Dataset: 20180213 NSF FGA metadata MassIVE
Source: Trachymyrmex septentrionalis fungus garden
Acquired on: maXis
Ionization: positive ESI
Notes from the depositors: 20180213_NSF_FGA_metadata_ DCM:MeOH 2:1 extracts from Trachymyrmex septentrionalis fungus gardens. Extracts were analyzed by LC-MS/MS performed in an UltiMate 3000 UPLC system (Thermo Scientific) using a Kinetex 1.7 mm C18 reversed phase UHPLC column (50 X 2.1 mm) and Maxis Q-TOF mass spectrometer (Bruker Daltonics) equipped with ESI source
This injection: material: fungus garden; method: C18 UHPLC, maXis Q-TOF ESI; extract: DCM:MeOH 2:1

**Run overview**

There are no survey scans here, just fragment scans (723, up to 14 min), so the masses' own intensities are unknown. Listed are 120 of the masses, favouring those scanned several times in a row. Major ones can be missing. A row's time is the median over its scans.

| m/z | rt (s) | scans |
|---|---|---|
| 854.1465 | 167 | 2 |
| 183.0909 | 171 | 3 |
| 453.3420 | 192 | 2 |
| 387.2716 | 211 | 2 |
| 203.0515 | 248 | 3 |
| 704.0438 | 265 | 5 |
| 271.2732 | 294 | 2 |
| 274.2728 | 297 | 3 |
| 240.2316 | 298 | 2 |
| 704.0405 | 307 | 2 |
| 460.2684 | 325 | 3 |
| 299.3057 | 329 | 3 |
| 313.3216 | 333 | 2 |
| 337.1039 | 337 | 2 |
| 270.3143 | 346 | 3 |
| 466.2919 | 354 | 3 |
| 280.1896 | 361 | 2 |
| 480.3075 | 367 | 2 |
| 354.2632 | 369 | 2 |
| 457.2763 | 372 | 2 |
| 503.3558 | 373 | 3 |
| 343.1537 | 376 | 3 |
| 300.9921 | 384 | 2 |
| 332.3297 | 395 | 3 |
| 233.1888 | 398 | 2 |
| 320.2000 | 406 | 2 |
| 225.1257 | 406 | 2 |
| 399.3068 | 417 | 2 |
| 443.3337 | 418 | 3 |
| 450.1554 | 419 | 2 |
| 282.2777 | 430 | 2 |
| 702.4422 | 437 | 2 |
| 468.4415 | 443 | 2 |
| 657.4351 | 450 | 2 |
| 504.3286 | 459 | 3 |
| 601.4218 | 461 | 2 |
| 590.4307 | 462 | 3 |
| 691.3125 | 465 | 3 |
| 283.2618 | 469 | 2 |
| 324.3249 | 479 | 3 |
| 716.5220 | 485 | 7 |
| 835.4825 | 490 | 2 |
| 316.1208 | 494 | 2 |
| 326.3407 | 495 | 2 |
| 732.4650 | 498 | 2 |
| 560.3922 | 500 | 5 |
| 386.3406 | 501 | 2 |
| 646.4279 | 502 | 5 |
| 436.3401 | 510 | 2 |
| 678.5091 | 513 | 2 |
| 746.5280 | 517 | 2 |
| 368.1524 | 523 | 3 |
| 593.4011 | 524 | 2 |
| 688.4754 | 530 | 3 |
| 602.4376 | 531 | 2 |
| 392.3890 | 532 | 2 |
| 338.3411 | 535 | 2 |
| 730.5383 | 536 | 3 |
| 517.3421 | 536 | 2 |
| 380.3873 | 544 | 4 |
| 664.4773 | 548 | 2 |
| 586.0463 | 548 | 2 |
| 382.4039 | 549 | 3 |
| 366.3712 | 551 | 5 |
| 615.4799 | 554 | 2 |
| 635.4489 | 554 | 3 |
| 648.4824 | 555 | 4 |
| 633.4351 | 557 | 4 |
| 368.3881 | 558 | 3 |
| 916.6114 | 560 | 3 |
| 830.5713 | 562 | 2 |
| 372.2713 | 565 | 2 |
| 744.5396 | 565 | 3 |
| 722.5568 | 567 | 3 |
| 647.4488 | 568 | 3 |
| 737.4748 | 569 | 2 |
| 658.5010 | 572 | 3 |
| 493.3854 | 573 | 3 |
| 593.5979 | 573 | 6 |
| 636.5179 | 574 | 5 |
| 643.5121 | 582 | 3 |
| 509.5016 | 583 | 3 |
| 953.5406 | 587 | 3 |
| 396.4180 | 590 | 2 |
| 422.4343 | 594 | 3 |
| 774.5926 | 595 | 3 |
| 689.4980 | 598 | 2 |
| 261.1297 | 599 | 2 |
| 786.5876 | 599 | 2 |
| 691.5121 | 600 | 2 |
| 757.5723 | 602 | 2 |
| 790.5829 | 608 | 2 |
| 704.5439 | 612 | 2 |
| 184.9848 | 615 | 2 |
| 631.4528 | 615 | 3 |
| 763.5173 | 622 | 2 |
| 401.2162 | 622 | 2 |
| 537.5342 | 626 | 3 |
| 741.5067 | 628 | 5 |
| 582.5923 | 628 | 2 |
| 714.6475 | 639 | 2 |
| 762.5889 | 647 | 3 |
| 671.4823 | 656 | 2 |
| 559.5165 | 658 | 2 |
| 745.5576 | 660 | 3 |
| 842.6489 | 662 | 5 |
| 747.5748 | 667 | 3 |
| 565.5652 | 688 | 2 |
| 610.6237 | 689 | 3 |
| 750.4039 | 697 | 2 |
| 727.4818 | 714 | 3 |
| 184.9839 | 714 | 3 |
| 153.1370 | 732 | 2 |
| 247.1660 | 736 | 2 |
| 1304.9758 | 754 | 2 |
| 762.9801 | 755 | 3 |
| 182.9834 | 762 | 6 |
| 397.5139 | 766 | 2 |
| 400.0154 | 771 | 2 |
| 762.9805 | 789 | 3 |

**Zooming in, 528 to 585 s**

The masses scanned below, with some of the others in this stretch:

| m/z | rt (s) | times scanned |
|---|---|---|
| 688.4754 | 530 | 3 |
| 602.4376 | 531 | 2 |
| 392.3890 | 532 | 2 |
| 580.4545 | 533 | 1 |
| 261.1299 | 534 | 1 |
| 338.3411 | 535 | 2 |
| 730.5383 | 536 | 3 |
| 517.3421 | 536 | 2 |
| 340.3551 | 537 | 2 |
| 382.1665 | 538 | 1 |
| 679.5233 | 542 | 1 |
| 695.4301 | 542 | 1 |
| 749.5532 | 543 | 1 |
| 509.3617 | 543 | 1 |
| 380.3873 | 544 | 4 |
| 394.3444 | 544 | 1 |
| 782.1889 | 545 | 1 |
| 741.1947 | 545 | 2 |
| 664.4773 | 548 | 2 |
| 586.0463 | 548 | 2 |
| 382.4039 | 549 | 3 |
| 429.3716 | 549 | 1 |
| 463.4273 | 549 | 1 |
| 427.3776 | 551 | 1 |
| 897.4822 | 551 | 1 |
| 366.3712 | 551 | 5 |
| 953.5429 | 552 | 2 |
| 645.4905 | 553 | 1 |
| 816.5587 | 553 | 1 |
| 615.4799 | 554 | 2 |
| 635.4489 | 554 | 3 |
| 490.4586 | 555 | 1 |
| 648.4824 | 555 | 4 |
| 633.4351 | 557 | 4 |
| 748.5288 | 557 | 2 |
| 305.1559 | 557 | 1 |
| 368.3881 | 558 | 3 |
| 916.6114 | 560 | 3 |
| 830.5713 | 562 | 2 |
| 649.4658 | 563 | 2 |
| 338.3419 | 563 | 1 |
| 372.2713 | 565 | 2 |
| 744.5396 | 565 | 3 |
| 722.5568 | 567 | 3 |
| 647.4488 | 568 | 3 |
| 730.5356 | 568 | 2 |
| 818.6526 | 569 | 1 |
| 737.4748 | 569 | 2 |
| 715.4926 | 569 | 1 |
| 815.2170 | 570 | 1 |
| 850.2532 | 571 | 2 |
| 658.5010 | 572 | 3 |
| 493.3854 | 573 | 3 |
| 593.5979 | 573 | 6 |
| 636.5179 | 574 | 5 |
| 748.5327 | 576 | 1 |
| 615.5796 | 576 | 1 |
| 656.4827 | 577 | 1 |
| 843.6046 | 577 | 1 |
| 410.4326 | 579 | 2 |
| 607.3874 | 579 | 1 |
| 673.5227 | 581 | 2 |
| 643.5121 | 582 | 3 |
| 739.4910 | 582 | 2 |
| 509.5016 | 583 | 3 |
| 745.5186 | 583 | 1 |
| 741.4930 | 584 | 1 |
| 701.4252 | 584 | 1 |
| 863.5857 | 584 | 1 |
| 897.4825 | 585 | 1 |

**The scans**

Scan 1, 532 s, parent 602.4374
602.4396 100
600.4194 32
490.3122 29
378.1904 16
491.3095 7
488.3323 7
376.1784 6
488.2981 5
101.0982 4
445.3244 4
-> Ion formula probably C34H61NNaO6+.
Annotated peaks: 602.4396 precursor | 490.3122 C26H45NNaO6+ | 488.3323 C27H47NNaO5+ | 488.2981 C26H43NNaO6+ | 445.3244 C26H46NaO4+ | 378.1904 C18H29NNaO6+

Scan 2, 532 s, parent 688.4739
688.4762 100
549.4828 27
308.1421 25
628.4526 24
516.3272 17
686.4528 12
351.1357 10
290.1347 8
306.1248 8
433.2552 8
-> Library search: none. No formula scored well. Mass differences fit C2H4O2 to 628.4526.

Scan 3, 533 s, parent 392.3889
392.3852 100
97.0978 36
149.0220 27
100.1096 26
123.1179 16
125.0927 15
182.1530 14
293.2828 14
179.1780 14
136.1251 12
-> Ion formula probably C26H50NO+. This scan alone may not settle the call.

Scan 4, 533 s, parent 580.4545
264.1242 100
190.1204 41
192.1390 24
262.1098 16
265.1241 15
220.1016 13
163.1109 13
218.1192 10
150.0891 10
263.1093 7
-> Ion formula probably C34H62NO6+. This ion alone may not settle the call.
Annotated peaks: 264.1242 C14H18NO4+ | 192.1390 C12H18NO+ | 163.1109 C11H15O+

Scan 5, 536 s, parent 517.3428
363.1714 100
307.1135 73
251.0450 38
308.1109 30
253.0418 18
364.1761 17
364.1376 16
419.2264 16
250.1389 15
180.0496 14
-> The ion is C31H50O4P+. This scan alone may not settle the call. Much of the strong signal is not assigned to this ion.

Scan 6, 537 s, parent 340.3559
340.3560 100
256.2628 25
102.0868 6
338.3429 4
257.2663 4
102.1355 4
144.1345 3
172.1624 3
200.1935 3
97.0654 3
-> Likely formula C22H45NO ([M+H]+, ion C22H46NO+).

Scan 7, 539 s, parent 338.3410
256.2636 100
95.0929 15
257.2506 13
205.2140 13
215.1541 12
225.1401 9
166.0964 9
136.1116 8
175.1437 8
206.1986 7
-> Ion formula probably C22H44NO+.
Chance of each structure for C22H43NO [M+H]+: N-cyclohexylhexadecanamide, CCCCCCCCCCCCCCCC(=O)NC1CCCCC1 0.15 | none of these 0.85
Annotated peaks: 256.2636 C16H34NO+ | 136.1116 C9H14N+

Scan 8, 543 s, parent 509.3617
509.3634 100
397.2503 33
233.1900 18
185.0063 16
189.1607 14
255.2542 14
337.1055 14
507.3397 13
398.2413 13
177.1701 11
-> Ion formula probably C31H50NaO4+. This ion alone may not settle the call.

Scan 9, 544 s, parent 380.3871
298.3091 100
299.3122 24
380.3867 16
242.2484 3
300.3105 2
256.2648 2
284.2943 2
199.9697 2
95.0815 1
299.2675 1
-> Likely formula C25H49NO ([M+H]+, ion C25H50NO+).
Annotated peaks: 380.3867 precursor | 298.3091 C19H40NO+

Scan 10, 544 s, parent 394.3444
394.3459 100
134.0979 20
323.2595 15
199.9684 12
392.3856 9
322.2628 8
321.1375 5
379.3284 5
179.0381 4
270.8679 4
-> The ion is C28H44N+. This scan alone may not settle the call.

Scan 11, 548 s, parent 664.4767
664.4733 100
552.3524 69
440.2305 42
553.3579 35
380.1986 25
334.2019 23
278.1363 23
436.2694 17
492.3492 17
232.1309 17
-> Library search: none. No formula scored well.

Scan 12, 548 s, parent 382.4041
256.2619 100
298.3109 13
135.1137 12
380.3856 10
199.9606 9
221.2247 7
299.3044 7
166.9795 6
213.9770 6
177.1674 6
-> Ion formula probably C25H52NO+.
Chance of each structure for C25H51NO [M+H]+: N-(7-methyloctyl)hexadecanamide, CCCCCCCCCCCCCCCC(=O)NCCCCCCC(C)C 0.14 | N-nonylhexadecanamide, CCCCCCCCCCCCCCCC(=O)NCCCCCCCCC 0.08 | none of these 0.78
Annotated peaks: 298.3109 C19H40NO+ | 256.2619 C16H34NO+

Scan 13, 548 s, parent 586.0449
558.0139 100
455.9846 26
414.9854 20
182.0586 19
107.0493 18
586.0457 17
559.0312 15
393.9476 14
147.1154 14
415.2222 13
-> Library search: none. Formula candidates: C15H23N3NaO16P2+, score 0.08. Mass differences fit HCN to 559.0312, C2H4 to 558.0139.

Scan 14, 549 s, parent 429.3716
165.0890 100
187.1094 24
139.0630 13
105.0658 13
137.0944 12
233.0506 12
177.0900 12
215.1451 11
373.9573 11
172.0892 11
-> Ion formula probably C29H49O2+. Much of the strong signal is not assigned to this ion.

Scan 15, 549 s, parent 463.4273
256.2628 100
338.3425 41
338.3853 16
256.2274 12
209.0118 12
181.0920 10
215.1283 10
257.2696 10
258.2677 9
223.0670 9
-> Ion formula probably C29H55N2O2+.
Chance of each structure for C29H54N2O2 [M+H]+: N-cyclohexyl-N-(cyclohexylcarbamoyl)hexadecanamide, CCCCCCCCCCCCCCCC(=O)N(C(=O)NC1CCCCC1)C1CCCCC1 0.31 | none of these 0.69
Annotated peaks: 338.3425 C22H44NO+ | 256.2628 C16H34NO+ | 256.2274 C15H30NO2+

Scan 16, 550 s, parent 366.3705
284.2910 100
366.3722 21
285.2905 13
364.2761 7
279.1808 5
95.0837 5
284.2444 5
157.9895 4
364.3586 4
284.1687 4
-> Ion formula probably C24H48NO+. This scan alone may not settle the call. Much of the strong signal is not assigned to this ion.

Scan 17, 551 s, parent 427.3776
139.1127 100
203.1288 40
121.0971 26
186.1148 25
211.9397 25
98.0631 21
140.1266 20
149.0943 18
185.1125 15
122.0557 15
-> Likely formula C26H50O4 ([M+H]+, ion C26H51O4+). Much of the strong signal is not assigned to this ion.

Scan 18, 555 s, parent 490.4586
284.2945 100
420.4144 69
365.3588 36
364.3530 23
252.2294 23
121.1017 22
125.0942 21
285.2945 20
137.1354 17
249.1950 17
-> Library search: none. No formula scored well. Small ions: 121.1017 C9H13+.

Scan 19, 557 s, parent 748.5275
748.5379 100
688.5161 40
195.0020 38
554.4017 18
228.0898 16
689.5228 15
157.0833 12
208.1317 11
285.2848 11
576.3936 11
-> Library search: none. No formula scored well.

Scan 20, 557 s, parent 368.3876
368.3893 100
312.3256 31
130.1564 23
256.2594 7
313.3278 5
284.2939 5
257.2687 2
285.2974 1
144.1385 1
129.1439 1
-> Likely formula C24H49NO ([M+H]+, ion C24H50NO+). This scan alone may not settle the call.
Chance of each structure for C24H49NO [M+H]+: N-hexyloctadecanamide, CCCCCCCCCCCCCCCCCC(=O)NCCCCCC 0.30 | N-butylicosanamide, CCCCCCCCCCCCCCCCCCCC(=O)NCCCC 0.04 | N-(3,3-dimethylbutyl)octadecanamide, CCCCCCCCCCCCCCCCCC(=O)NCCC(C)(C)C 0.03 | none of these 0.63
Annotated peaks: 368.3893 precursor | 312.3256 C20H42NO+ | 284.2939 C18H38NO+

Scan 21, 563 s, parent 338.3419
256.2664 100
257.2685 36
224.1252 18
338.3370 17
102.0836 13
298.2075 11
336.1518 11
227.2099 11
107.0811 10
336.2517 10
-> The ion is C22H44NO+. This scan alone may not settle the call. Much of the strong signal is not assigned to this ion.

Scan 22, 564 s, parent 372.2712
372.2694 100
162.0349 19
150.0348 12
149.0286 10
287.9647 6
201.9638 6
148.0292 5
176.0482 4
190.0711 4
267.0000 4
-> Ion formula probably C24H38NS+.

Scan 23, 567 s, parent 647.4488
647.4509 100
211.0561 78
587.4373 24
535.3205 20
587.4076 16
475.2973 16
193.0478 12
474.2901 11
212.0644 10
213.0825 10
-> Likely formula C36H64O8 ([M+Na]+, ion C36H64NaO8+). This scan alone may not settle the call.
Annotated peaks: 647.4509 precursor | 535.3205 C28H48NaO8+ | 211.0561 C8H12NaO5+

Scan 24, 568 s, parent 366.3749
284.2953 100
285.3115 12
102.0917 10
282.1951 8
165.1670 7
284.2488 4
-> Tentatively N-cyclohexyloctadecanamide, CCCCCCCCCCCCCCCCCC(=O)NC1CCCCC1 or a related isomer (C24H47NO, [M+H]+). This scan alone may not settle the call.
Annotated peaks: 284.2953 C18H38NO+ | 102.0917 C5H12NO+

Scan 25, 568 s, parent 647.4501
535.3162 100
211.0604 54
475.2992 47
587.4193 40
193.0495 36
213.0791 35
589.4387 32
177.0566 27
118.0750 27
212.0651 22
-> Ion formula probably C36H64NaO8+. This scan alone may not settle the call.

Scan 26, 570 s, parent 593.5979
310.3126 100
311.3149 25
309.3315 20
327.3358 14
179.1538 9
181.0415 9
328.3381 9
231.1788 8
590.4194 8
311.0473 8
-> Ion formula probably C38H77N2O2+. This scan alone may not settle the call.

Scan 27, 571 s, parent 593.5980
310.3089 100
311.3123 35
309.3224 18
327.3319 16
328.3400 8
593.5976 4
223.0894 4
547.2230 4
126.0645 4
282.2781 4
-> Ion formula probably C38H77N2O2+. This scan alone may not settle the call.
Chance of each structure for C38H76N2O2 [M+H]+: CCCCCCCCCCCCCCCCCC(=O)NCCNC(=O)CCCCCCCCCCCCCCCCC 0.31 | CC(C)CCCCCCCCCCCCCCC(=O)NCCNC(=O)CCCCCCCCCCCCCCC(C)C 0.05 | none of these 0.64
Annotated peaks: 593.5976 precursor | 310.3089 C20H40NO+

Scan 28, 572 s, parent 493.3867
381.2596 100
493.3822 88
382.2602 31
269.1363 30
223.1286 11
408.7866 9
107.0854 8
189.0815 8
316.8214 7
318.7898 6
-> Likely formula C28H54O5 ([M+Na]+, ion C28H54NaO5+). This scan alone may not settle the call.
Chance of each structure for C28H54O5 [M+Na]+: 2-ethylhexyl 6-[6-(2-ethylhexoxy)-6-oxohexoxy]hexanoate, CCCCC(CC)COC(=O)CCCCCOCCCCCC(=O)OCC(CC)CCCC 0.17 | none of these 0.83
Annotated peaks: 493.3822 precursor | 381.2596 C20H38NaO5+ | 223.1286 C11H20NaO3+ | 107.0854 C8H11+

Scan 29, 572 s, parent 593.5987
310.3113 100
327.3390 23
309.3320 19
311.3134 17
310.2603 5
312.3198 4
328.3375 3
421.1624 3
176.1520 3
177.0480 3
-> Likely formula C38H76N2O2 ([M+H]+, ion C38H77N2O2+). This scan alone may not settle the call.
Chance of each structure for C38H76N2O2 [M+H]+: CCCCCCCCCCCCCCCCCC(=O)NCCNC(=O)CCCCCCCCCCCCCCCCC 0.24 | CC(C)CCCCCCCCCCCCCCC(=O)NCCNC(=O)CCCCCCCCCCCCCCC(C)C 0.06 | none of these 0.70
Annotated peaks: 327.3390 C20H43N2O+ | 310.3113 C20H40NO+

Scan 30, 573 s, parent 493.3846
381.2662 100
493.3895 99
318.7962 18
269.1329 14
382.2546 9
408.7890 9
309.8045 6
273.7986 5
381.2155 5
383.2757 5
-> Ion formula probably C28H54NaO5+. This scan alone may not settle the call. Much of the strong signal is not assigned to this ion.

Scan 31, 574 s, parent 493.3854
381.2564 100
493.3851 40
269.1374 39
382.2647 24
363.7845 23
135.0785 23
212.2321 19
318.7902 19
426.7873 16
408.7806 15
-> Ion formula probably C28H54NaO5+. This scan alone may not settle the call. Much of the strong signal is not assigned to this ion.

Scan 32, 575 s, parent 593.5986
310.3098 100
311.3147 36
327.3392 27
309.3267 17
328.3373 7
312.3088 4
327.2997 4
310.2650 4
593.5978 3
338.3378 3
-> Ion formula probably C38H77N2O2+. This scan alone may not settle the call.
Chance of each structure for C38H76N2O2 [M+H]+: CCCCCCCCCCCCCCCCCC(=O)NCCNC(=O)CCCCCCCCCCCCCCCCC 0.31 | CC(C)CCCCCCCCCCCCCCC(=O)NCCNC(=O)CCCCCCCCCCCCCCC(C)C 0.05 | none of these 0.64
Annotated peaks: 593.5978 precursor | 310.3098 C20H40NO+ | 309.3267 C20H41N2+

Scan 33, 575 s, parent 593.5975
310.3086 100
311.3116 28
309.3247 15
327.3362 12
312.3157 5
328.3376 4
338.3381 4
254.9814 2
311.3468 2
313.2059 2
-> Ion formula probably C38H77N2O2+. This scan alone may not settle the call.
Chance of each structure for C38H76N2O2 [M+H]+: CCCCCCCCCCCCCCCCCC(=O)NCCNC(=O)CCCCCCCCCCCCCCCCC 0.31 | CC(C)CCCCCCCCCCCCCCC(=O)NCCNC(=O)CCCCCCCCCCCCCCC(C)C 0.05 | none of these 0.64
Annotated peaks: 327.3362 C20H43N2O+ | 310.3086 C20H40NO+ | 309.3247 C20H41N2+

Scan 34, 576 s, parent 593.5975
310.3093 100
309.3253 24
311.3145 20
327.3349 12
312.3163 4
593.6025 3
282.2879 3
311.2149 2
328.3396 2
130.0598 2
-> Ion formula probably C38H77N2O2+. This scan alone may not settle the call.
Chance of each structure for C38H76N2O2 [M+H]+: CCCCCCCCCCCCCCCCCC(=O)NCCNC(=O)CCCCCCCCCCCCCCCCC 0.31 | CC(C)CCCCCCCCCCCCCCC(=O)NCCNC(=O)CCCCCCCCCCCCCCC(C)C 0.05 | none of these 0.64
Annotated peaks: 593.6025 precursor | 327.3349 C20H43N2O+ | 310.3093 C20H40NO+ | 309.3253 C20H41N2+

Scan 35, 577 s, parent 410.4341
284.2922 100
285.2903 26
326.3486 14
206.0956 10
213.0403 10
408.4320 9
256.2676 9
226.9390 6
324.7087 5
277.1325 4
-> The ion is C27H56NO+. This scan alone may not settle the call.
Chance of each structure for C27H55NO [M+H]+: N-(7-methyloctyl)octadecanamide, CCCCCCCCCCCCCCCCCC(=O)NCCCCCCC(C)C 0.07 | N-nonyloctadecanamide, CCCCCCCCCCCCCCCCCC(=O)NCCCCCCCCC 0.05 | none of these 0.88
Annotated peaks: 284.2922 C18H38NO+

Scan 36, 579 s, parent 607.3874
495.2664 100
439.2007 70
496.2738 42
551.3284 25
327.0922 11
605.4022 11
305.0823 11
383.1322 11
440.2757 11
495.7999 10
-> Likely formula C38H55O4P ([M+H]+, ion C38H56O4P+).
Chance of each structure for C38H55O4P [M+H]+: CC(C)(C)c1ccc(OP(=O)(Oc2ccc(C(C)(C)C)cc2C(C)(C)C)Oc2ccc(C(C)(C)C)cc2C(C)(C)C)cc1 (in silico) 0.20 | none of these 0.80
Annotated peaks: 551.3284 C34H48O4P+ | 495.2664 C30H40O4P+ | 439.2007 C26H32O4P+

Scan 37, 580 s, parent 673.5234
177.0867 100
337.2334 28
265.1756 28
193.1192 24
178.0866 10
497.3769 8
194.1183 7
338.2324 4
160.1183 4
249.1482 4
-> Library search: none. Formula candidates: C35H75N2NaO6P+, score 0.13; C37H74N2O6P+, score 0.11; C39H69N4O5+, score 0.09.

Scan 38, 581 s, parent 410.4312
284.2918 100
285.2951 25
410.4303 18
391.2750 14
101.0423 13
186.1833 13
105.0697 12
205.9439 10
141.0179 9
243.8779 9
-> The ion is C27H56NO+. This scan alone may not settle the call.
Chance of each structure for C27H55NO [M+H]+: N-(7-methyloctyl)octadecanamide, CCCCCCCCCCCCCCCCCC(=O)NCCCCCCC(C)C 0.07 | N-nonyloctadecanamide, CCCCCCCCCCCCCCCCCC(=O)NCCCCCCCCC 0.05 | none of these 0.88
Annotated peaks: 410.4303 precursor | 284.2918 C18H38NO+ | 186.1833 C11H24NO+

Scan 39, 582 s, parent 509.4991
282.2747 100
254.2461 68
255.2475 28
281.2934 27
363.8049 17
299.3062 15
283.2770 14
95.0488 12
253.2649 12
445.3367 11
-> Ion formula probably C32H65N2O2+. This scan alone may not settle the call.

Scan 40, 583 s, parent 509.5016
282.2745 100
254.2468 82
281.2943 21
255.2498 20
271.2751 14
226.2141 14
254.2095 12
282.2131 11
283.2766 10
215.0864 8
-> Likely formula C32H64N2O2 ([M+H]+, ion C32H65N2O2+). This scan alone may not settle the call.
Chance of each structure for C32H64N2O2 [M+H]+: N-[2-(tetradecanoylamino)ethyl]hexadecanamide, CCCCCCCCCCCCCCCC(=O)NCCNC(=O)CCCCCCCCCCCCC 0.45 | none of these 0.55
Annotated peaks: 281.2943 C18H37N2+ | 271.2751 C16H35N2O+ | 254.2468 C16H32NO+ | 254.2095 C15H28NO2+ | 226.2141 C14H28NO+

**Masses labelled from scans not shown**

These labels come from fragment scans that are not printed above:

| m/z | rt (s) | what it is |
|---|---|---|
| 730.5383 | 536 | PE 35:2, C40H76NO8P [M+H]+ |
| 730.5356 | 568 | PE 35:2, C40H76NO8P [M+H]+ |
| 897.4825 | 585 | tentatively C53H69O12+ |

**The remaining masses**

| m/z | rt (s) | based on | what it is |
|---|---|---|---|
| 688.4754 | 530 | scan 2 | unassigned |
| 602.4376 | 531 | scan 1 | tentatively C34H61NNaO6+ |
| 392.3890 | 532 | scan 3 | tentatively C26H50NO+ |
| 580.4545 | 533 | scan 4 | tentatively C34H62NO6+ |
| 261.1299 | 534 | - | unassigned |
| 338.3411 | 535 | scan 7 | tentatively C22H44NO+ |
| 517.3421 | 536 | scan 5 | probably C31H50O4P+ (the spectrum may be mixed) |
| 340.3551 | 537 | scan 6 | probably C22H45NO [M+H]+ |
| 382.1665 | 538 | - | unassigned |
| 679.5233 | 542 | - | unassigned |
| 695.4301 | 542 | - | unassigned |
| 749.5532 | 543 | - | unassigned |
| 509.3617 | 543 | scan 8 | tentatively C31H50NaO4+ |
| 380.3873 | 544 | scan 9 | probably C25H49NO [M+H]+ |
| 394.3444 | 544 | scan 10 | probably C28H44N+ |
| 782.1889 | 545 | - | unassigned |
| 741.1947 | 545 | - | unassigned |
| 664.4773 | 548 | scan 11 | unassigned |
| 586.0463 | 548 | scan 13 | unassigned |
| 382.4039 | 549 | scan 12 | tentatively C25H52NO+ |
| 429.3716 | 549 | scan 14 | tentatively C29H49O2+ (the spectrum may be mixed) |
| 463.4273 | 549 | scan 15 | tentatively C29H55N2O2+ |
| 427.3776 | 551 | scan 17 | probably C26H50O4 [M+H]+ (the spectrum may be mixed) |
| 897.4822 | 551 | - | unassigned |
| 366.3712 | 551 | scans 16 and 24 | tentatively N-cyclohexyloctadecanamide or an isomer, C24H47NO [M+H]+, usually a lab contaminant |
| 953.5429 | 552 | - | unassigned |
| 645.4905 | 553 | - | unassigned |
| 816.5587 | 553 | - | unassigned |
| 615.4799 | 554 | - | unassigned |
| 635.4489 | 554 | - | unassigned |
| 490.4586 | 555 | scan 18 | unassigned |
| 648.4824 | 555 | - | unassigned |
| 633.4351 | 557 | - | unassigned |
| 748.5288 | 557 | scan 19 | unassigned |
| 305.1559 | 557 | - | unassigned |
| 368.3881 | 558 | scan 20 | probably C24H49NO [M+H]+ |
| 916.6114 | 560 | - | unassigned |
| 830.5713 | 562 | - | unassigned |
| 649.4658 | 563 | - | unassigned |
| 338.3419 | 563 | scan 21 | probably C22H44NO+ (the spectrum may be mixed) |
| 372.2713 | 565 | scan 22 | tentatively C24H38NS+ |
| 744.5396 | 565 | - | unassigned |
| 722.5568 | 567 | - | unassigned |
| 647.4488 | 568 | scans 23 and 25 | probably C36H64O8 [M+Na]+ |
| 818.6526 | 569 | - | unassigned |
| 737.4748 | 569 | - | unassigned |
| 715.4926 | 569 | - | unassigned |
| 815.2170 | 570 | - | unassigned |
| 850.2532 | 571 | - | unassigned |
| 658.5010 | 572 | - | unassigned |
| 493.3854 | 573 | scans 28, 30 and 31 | probably C28H54O5 [M+Na]+ |
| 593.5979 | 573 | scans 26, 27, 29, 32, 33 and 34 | probably C38H76N2O2 [M+H]+ |
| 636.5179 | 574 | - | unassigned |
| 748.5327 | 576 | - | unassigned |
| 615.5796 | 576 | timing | probably [M+Na]+ of the molecule that gives 593.5979 (C38H76N2O2) |
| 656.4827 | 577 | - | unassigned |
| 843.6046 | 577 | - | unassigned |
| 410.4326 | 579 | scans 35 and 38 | probably C27H56NO+ |
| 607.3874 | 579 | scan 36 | probably C38H55O4P [M+H]+ |
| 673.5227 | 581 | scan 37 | unassigned |
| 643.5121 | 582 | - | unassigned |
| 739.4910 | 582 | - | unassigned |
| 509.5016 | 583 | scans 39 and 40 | probably C32H64N2O2 [M+H]+ |
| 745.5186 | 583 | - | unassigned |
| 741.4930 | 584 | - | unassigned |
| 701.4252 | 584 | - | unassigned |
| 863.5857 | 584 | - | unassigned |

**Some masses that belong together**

- At 573 s, 2 masses probably come from one molecule, C38H76N2O2: 593.5979 [M+H]+ and 615.5796 [M+Na]+.